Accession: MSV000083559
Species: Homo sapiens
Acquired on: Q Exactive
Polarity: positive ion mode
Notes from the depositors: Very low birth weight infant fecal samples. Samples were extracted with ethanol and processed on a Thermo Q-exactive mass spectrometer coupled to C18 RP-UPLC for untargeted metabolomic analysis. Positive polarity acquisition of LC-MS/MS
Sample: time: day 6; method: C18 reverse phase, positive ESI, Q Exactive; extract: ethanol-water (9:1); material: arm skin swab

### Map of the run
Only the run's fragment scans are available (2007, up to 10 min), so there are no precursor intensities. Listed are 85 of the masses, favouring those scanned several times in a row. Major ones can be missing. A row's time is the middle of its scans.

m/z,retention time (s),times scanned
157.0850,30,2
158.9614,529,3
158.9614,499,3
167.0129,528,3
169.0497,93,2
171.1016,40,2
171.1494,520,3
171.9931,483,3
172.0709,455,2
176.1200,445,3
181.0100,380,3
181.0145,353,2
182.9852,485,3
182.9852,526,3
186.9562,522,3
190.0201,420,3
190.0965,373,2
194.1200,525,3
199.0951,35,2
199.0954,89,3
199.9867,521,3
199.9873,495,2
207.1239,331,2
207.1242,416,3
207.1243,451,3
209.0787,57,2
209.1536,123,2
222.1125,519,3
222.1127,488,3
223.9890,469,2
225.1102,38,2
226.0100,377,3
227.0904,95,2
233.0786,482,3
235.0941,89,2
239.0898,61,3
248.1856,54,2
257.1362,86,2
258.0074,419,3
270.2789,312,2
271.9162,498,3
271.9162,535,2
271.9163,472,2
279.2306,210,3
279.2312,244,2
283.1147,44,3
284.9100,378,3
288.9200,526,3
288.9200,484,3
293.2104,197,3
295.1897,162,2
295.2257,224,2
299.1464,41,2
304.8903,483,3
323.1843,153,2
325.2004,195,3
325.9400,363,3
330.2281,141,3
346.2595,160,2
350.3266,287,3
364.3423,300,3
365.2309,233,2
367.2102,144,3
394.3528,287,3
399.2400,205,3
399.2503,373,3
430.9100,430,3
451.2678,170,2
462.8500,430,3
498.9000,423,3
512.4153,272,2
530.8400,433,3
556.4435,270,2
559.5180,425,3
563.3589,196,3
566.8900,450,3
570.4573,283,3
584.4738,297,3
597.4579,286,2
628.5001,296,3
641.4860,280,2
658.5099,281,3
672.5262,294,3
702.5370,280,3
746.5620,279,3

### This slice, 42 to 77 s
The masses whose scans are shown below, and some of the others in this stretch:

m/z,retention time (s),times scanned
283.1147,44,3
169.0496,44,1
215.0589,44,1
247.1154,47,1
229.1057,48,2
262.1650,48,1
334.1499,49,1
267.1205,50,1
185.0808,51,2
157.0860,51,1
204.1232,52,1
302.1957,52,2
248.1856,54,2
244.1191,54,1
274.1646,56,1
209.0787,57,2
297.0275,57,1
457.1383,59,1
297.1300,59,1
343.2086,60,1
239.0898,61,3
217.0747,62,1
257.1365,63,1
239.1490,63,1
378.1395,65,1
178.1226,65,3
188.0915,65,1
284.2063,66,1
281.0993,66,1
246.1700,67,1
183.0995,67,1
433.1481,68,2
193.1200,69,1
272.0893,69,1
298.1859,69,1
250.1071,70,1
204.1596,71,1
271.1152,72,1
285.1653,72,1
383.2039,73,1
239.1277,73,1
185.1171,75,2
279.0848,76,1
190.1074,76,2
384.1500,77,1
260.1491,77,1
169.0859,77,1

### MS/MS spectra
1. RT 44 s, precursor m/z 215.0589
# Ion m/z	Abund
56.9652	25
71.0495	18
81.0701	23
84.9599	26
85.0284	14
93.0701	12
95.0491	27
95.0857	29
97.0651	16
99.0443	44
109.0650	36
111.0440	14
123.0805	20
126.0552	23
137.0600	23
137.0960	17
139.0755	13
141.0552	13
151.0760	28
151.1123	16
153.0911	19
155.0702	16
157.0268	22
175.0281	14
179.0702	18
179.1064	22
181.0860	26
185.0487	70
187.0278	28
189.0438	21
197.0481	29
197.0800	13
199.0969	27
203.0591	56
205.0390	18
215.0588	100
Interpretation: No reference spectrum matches. No formula scored well. Losses from the precursor: H2O to 197.0481, C2H4 to 187.0278, CH2O to 185.0487. Fragments with one fitting formula: 95.0857 C7H11+, 93.0701 C7H9+, 85.0284 C4H5O2+, 81.0701 C6H9+, 71.0495 C4H7O+.

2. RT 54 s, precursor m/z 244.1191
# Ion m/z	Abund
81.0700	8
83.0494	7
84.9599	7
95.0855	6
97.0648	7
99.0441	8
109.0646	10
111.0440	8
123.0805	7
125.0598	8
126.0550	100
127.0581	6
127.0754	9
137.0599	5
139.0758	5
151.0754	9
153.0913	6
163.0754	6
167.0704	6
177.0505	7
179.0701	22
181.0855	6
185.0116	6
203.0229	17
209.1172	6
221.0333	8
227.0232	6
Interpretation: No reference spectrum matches. Candidate ion formulas, none certain: C11H18NO5+ 0.17. Fragments with one fitting formula: 95.0855 C7H11+, 81.0700 C6H9+.

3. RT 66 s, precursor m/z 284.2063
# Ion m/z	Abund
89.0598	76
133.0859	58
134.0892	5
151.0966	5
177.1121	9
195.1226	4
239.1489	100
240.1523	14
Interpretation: Tentatively 3,6,9,12,15-Pentaoxaheptadecan-1-ol, CCOCCOCCOCCOCCOCCO (C12H26O6, [M+NH4]+). Estimated probability 0.55.
Structure candidates for C12H26O6 [M+NH4]+, most likely first: 3,6,9,12,15-Pentaoxaheptadecan-1-ol, CCOCCOCCOCCOCCOCCO (0.55) | other (0.45)
Peaks: 239.1489 C10H23O6+ (C2H7N lost) | 195.1226 C8H19O5+ (C4H11NO lost) | 151.0966 C6H15O4+ (C6H15NO2 lost) | 133.0859 C6H13O3+ | 89.0598 C4H9O2+

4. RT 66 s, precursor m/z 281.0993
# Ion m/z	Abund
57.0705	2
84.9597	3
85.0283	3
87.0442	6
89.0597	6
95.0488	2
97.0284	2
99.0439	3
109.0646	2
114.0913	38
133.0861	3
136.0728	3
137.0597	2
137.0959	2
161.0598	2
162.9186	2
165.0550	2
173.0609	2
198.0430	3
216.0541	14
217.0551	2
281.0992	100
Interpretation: Tentative composition C12H18NaO6+. This scan alone may not settle the call.

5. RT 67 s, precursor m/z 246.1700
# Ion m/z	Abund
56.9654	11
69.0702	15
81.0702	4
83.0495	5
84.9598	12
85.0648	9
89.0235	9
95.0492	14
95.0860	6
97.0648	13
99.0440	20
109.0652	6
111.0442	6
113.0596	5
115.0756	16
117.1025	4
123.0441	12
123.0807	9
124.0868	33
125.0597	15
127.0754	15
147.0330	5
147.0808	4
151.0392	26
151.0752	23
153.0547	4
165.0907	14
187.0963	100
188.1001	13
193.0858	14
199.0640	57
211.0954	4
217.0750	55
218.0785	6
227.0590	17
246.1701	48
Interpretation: Likely formula C12H24NO4 ([M]+, ion C12H24NO4+). Estimated probability 0.77.
Structure candidates for C12H24NO4 [M]+, most likely first: 2-(6-carboxyhexanoyloxy)ethyl-trimethylazanium, C[N+](C)(C)CCOC(=O)CCCCCC(=O)O (in silico) (0.12) | other (0.88)
Peaks: 246.1701 C12H24NO4+ (precursor) | 187.0963 C9H15O4+ (C3H9N lost) | 165.0907 C10H13O2+ | 151.0752 C9H11O2+ | 147.0808 C10H11O+ | 127.0754 C7H11O2+ (C5H13NO2 lost) | 125.0597 C7H9O2+ | 123.0807 C8H11O+ | 123.0441 C7H7O2+ | 115.0756 C6H11O2+ (C6H13NO2 lost) | 113.0596 C6H9O2+ (C6H15NO2 lost) | 111.0442 C6H7O2+ | 109.0652 C7H9O+ | 99.0440 C5H7O2+ (C7H17NO2 lost) | 97.0648 C6H9O+ (C6H15NO3 lost) | 95.0860 C7H11+ (C5H13NO4 lost) | 95.0492 C6H7O+ | 89.0235 C3H5O3+ (C9H19NO lost) | 85.0648 C5H9O+ (C7H15NO3 lost) | 83.0495 C5H7O+ (C7H17NO3 lost) | 81.0702 C6H9+ (C6H15NO4 lost) | 69.0702 C5H9+ (C7H15NO4 lost)

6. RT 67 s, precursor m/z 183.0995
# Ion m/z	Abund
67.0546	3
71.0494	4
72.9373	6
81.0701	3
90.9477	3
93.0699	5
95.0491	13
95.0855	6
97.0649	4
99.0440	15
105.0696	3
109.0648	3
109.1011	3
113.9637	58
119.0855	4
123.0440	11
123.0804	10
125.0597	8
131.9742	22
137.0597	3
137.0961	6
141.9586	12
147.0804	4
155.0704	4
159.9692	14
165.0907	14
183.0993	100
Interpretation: Tentative composition C6H11N6O+. This scan alone may not settle the call.

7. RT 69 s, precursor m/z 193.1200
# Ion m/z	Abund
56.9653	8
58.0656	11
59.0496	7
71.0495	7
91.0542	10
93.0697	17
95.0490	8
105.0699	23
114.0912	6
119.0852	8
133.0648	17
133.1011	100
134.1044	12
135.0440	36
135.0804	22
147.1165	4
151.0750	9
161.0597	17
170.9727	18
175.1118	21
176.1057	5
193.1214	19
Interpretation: Likely formula C12H16O2 ([M+H]+, ion C12H17O2+). Estimated probability 0.70.
Peaks: 193.1214 C12H17O2+ (precursor) | 175.1118 C12H15O+ (H2O lost) | 151.0750 C9H11O2+ (C3H6 lost) | 147.1165 C11H15+ (CH2O2 lost) | 135.0804 C9H11O+ (C3H6O lost) | 135.0440 C8H7O2+ (C4H10 lost) | 133.1011 C10H13+ (C2H4O2 lost) | 133.0648 C9H9O+ (C3H8O lost) | 119.0852 C9H11+ (C3H6O2 lost) | 105.0699 C8H9+ (C4H8O2 lost) | 95.0490 C6H7O+ (C6H10O lost) | 93.0697 C7H9+ (C5H8O2 lost) | 91.0542 C7H7+ (C5H10O2 lost) | 71.0495 C4H7O+ (C8H10O lost) | 59.0496 C3H7O+ (C9H10O lost)

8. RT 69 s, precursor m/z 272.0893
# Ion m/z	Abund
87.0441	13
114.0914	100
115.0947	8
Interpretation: Likely formula C13H15NO4 ([M+Na]+, ion C13H15NNaO4+). Another ion of the same compound would help confirm this. Estimated probability 0.81.
Peaks: 114.0914 C6H12NO+ (C7H3NaO3 lost) | 87.0441 C4H7O2+ (C9H8NNaO2 lost)

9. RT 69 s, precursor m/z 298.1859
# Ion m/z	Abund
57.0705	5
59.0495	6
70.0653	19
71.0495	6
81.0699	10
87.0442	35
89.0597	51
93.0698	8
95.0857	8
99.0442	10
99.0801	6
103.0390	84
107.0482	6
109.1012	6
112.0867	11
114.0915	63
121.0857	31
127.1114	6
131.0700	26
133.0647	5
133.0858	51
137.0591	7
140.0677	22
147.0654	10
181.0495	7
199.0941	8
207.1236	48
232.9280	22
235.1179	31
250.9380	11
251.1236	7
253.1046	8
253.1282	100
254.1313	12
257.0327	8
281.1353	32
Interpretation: Ion formula C12H28NO7+; adduct and structure open. This scan alone may not settle the call. Estimated probability 0.93.
Peaks: 253.1282 C10H21O7+ (C2H7N lost) | 235.1179 C10H19O6+ | 207.1236 C9H19O5+ (C3H9NO2 lost) | 147.0654 C6H11O4+ | 137.0591 C8H9O2+ | 133.0858 C6H13O3+ (C6H15NO4 lost) | 133.0647 C9H9O+ | 131.0700 C6H11O3+ | 127.1114 C8H15O+ | 121.0857 C5H13O3+ (C7H15NO4 lost) | 109.1012 C8H13+ | 107.0482 C7H7O+ | 103.0390 C4H7O3+ | 99.0801 C6H11O+ | 99.0442 C5H7O2+ | 95.0857 C7H11+ | 93.0698 C7H9+ | 89.0597 C4H9O2+ | 87.0442 C4H7O2+ | 81.0699 C6H9+ | 71.0495 C4H7O+ | 59.0495 C3H7O+ | 57.0705 C4H9+

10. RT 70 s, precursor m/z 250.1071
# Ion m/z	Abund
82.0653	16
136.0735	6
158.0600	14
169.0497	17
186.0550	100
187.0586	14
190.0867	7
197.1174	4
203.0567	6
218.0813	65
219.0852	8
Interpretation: Appears at about the same time as scan 8, and the two masses fit one molecule, C13H15NO4, as [M+Na]+ there and [M+H]+ here. That would make the ion C13H16NO4+.
Peaks: 218.0813 C12H12NO3+ (CH4O lost) | 190.0867 C11H12NO2+ (C2H4O2 lost) | 186.0550 C11H8NO2+ | 169.0497 C8H9O4+ (C5H7N lost) | 158.0600 C10H8NO+ (C3H8O3 lost) | 82.0653 C5H8N+ (C8H8O4 lost)

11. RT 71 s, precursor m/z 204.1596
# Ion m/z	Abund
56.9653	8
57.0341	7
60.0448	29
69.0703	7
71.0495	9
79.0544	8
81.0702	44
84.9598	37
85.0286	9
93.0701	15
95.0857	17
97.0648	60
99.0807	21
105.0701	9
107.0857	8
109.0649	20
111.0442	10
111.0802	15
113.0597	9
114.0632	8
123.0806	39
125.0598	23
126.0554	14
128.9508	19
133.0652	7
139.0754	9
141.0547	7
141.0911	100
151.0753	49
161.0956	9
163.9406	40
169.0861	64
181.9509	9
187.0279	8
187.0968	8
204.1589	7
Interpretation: Tentative composition C10H22NO3+. Estimated probability 0.59.
Peaks: 204.1589 C10H22NO3+ (precursor) | 141.0911 C8H13O2+ | 123.0806 C8H11O+ | 111.0802 C7H11O+ | 111.0442 C6H7O2+ | 109.0649 C7H9O+ | 107.0857 C8H11+ | 105.0701 C8H9+ | 99.0807 C6H11O+ (C4H11NO2 lost) | 97.0648 C6H9O+ | 95.0857 C7H11+ | 93.0701 C7H9+ | 85.0286 C4H5O2+ | 81.0702 C6H9+ | 79.0544 C6H7+ | 71.0495 C4H7O+ (C6H15NO2 lost) | 69.0703 C5H9+ (C5H13NO3 lost) | 57.0341 C3H5O+ (C7H17NO2 lost)

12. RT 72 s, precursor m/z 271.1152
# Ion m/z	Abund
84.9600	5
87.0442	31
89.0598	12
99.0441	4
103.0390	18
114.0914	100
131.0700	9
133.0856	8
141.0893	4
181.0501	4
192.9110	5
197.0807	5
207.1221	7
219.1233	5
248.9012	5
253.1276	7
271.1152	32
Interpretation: Tentative composition C11H20NaO6+. This scan alone may not settle the call. Much of the strong signal is not assigned to this ion.

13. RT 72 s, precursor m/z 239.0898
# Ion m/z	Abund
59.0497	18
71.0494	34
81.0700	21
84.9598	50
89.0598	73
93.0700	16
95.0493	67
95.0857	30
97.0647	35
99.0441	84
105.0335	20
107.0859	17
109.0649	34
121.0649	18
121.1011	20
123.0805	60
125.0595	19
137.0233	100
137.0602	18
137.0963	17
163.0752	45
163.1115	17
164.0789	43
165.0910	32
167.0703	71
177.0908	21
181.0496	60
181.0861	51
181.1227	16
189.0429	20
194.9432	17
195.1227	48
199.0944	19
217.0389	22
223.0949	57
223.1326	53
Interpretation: Likely formula C12H14O5 ([M+H]+, ion C12H15O5+). Estimated probability 0.82.
Peaks: 181.0861 C10H13O3+ (C2H2O2 lost) | 181.0496 C9H9O4+ (C3H6O lost) | 177.0908 C11H13O2+ (CH2O3 lost) | 167.0703 C9H11O3+ (C3H4O2 lost) | 165.0910 C10H13O2+ (C2H2O3 lost) | 163.0752 C10H11O2+ (C2H4O3 lost) | 137.0963 C9H13O+ (C3H2O4 lost) | 137.0602 C8H9O2+ (C4H6O3 lost) | 137.0233 C7H5O3+ (C5H10O2 lost) | 125.0595 C7H9O2+ (C5H6O3 lost) | 123.0805 C8H11O+ (C4H4O4 lost) | 121.1011 C9H13+ (C3H2O5 lost) | 121.0649 C8H9O+ (C4H6O4 lost) | 109.0649 C7H9O+ (C5H6O4 lost) | 107.0859 C8H11+ (C4H4O5 lost) | 105.0335 C7H5O+ (C5H10O4 lost) | 99.0441 C5H7O2+ (C7H8O3 lost) | 97.0647 C6H9O+ (C6H6O4 lost) | 95.0857 C7H11+ (C5H4O5 lost) | 95.0493 C6H7O+ (C6H8O4 lost) | 93.0700 C7H9+ (C5H6O5 lost) | 89.0598 C4H9O2+ (C8H6O3 lost) | 81.0700 C6H9+ (C6H6O5 lost) | 71.0494 C4H7O+ (C8H8O4 lost) | 59.0497 C3H7O+ (C9H8O4 lost)

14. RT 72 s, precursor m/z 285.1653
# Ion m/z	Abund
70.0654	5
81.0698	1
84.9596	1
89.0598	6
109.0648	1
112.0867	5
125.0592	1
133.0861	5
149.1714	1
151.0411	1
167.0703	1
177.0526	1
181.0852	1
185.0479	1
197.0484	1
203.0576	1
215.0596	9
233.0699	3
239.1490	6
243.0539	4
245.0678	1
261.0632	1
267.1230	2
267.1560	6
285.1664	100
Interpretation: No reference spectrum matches. No formula scored well. Losses from the precursor: H2O to 267.1560. Fragments with one fitting formula: 89.0598 C4H9O2+, 81.0698 C6H9+, 70.0654 C4H8N+. Often a marker: 89.0598 (polyethylene glycol unit), 70.0654 (proline immonium); isomers are possible.

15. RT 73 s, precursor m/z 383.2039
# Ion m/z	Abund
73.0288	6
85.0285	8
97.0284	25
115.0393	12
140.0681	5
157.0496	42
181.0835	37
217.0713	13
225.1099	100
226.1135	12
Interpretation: Tentative composition C18H32NaO7+. The call may need more than this one scan. Estimated probability 0.76.
Peaks: 225.1099 C10H18NaO4+ (C8H14O3 lost) | 217.0713 C9H13O6+ (C9H19NaO lost) | 181.0835 C8H14NaO3+ | 157.0496 C7H9O4+ | 115.0393 C5H7O3+ | 97.0284 C5H5O2+ | 85.0285 C4H5O2+ | 73.0288 C3H5O2+

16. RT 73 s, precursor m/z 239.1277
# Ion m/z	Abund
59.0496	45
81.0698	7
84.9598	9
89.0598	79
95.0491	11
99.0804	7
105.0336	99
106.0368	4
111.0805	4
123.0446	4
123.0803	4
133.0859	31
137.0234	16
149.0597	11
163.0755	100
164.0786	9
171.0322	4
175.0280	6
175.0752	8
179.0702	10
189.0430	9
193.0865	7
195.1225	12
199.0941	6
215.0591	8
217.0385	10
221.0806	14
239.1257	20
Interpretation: Likely formula C13H18O4 ([M+H]+, ion C13H19O4+). Estimated probability 0.86. Class: Benzene and substituted derivatives. This scan alone may not settle the call.
Peaks: 239.1257 C13H19O4+ (precursor) | 193.0865 C11H13O3+ (C2H6O lost) | 179.0702 C10H11O3+ (C3H8O lost) | 175.0752 C11H11O2+ | 163.0755 C10H11O2+ (C3H8O2 lost) | 149.0597 C9H9O2+ (C4H10O2 lost) | 137.0234 C7H5O3+ (C6H14O lost) | 133.0859 C6H13O3+ (C7H6O lost) | 123.0803 C8H11O+ (C5H8O3 lost) | 123.0446 C7H7O2+ (C6H12O2 lost) | 111.0805 C7H11O+ (C6H8O3 lost) | 105.0336 C7H5O+ (C6H14O3 lost) | 99.0804 C6H11O+ (C7H8O3 lost) | 95.0491 C6H7O+ (C7H12O3 lost) | 89.0598 C4H9O2+ (C9H10O2 lost) | 81.0698 C6H9+ (C7H10O4 lost) | 59.0496 C3H7O+ (C10H12O3 lost)

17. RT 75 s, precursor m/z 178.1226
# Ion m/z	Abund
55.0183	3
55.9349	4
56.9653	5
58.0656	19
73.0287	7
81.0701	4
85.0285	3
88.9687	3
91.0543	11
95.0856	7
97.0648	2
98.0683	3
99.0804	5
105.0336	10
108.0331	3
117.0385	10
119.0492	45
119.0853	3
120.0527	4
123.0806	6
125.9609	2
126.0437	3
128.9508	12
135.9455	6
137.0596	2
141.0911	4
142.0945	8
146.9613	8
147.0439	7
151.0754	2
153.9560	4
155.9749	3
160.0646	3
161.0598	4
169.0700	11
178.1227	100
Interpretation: Tentatively trimethyl(phenacyl)azanium, C[N+](C)(C)CC(=O)c1ccccc1 or a related isomer (C11H16NO, [M]+). Estimated probability 0.51.
Structure candidates for C11H16NO [M]+, most likely first: trimethyl(phenacyl)azanium, C[N+](C)(C)CC(=O)c1ccccc1 (0.49) | other (0.51)
Peaks: 178.1227 C11H16NO+ (precursor) | 123.0806 C8H11O+ (C3H5N lost) | 119.0853 C9H11+ (C2H5NO lost) | 119.0492 C8H7O+ (C3H9N lost) | 105.0336 C7H5O+ (C4H11N lost) | 99.0804 C6H11O+ (C5H5N lost) | 97.0648 C6H9O+ (C5H7N lost) | 95.0856 C7H11+ (C4H5NO lost) | 91.0543 C7H7+ (C4H9NO lost) | 81.0701 C6H9+ (C5H7NO lost) | 58.0656 C3H8N+ (C8H8O lost) | 55.0183 C3H3O+ (C8H13N lost)

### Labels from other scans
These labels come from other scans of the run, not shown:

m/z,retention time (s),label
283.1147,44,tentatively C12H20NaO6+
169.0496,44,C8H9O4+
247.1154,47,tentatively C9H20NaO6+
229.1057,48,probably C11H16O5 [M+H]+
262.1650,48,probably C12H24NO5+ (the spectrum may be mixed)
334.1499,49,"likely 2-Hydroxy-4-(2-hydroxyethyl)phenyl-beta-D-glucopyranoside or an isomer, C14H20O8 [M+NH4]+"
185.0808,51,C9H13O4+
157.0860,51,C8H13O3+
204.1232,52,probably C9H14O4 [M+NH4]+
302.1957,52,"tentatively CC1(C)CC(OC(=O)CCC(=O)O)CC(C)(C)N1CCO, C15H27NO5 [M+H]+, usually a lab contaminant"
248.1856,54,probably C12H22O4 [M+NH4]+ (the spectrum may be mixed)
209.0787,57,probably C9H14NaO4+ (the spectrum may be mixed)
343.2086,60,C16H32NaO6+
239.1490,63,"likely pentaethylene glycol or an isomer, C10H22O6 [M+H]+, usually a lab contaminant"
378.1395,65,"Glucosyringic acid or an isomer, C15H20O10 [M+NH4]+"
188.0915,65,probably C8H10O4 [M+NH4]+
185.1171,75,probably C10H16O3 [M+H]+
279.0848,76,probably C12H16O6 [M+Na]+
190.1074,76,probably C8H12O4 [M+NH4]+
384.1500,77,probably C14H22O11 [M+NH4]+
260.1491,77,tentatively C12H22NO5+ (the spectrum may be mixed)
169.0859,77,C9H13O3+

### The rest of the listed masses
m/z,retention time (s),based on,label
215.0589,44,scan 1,unlabelled
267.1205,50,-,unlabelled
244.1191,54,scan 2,unlabelled
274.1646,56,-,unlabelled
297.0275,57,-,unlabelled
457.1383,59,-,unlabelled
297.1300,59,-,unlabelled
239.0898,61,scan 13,probably C12H14O5 [M+H]+
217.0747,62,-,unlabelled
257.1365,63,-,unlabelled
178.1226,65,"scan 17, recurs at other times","tentatively trimethyl(phenacyl)azanium or an isomer, C11H16NO [M]+ (perhaps background, or a peak's tail)"
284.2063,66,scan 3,"tentatively 3,6,9,12,15-Pentaoxaheptadecan-1-ol, C12H26O6 [M+NH4]+, usually a lab contaminant"
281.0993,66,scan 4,tentatively C12H18NaO6+
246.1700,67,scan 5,probably C12H24NO4 [M]+
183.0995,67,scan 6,tentatively C6H11N6O+
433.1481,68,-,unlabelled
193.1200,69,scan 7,probably C12H16O2 [M+H]+
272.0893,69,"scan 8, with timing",probably [M+Na]+ of the molecule that gives 250.1071 (C13H15NO4)
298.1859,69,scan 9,probably C12H28NO7+
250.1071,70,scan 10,probably C13H15NO4 [M+H]+
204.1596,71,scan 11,tentatively C10H22NO3+
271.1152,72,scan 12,tentatively C11H20NaO6+ (the spectrum may be mixed)
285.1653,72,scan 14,unlabelled
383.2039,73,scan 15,tentatively C18H32NaO7+
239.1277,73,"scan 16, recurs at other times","probably C13H18O4 [M+H]+ (perhaps background, or a peak's tail)"

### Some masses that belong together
- At 70 s, 2 masses probably come from one molecule, C13H15NO4: 250.1071 [M+H]+ and 272.0893 [M+Na]+.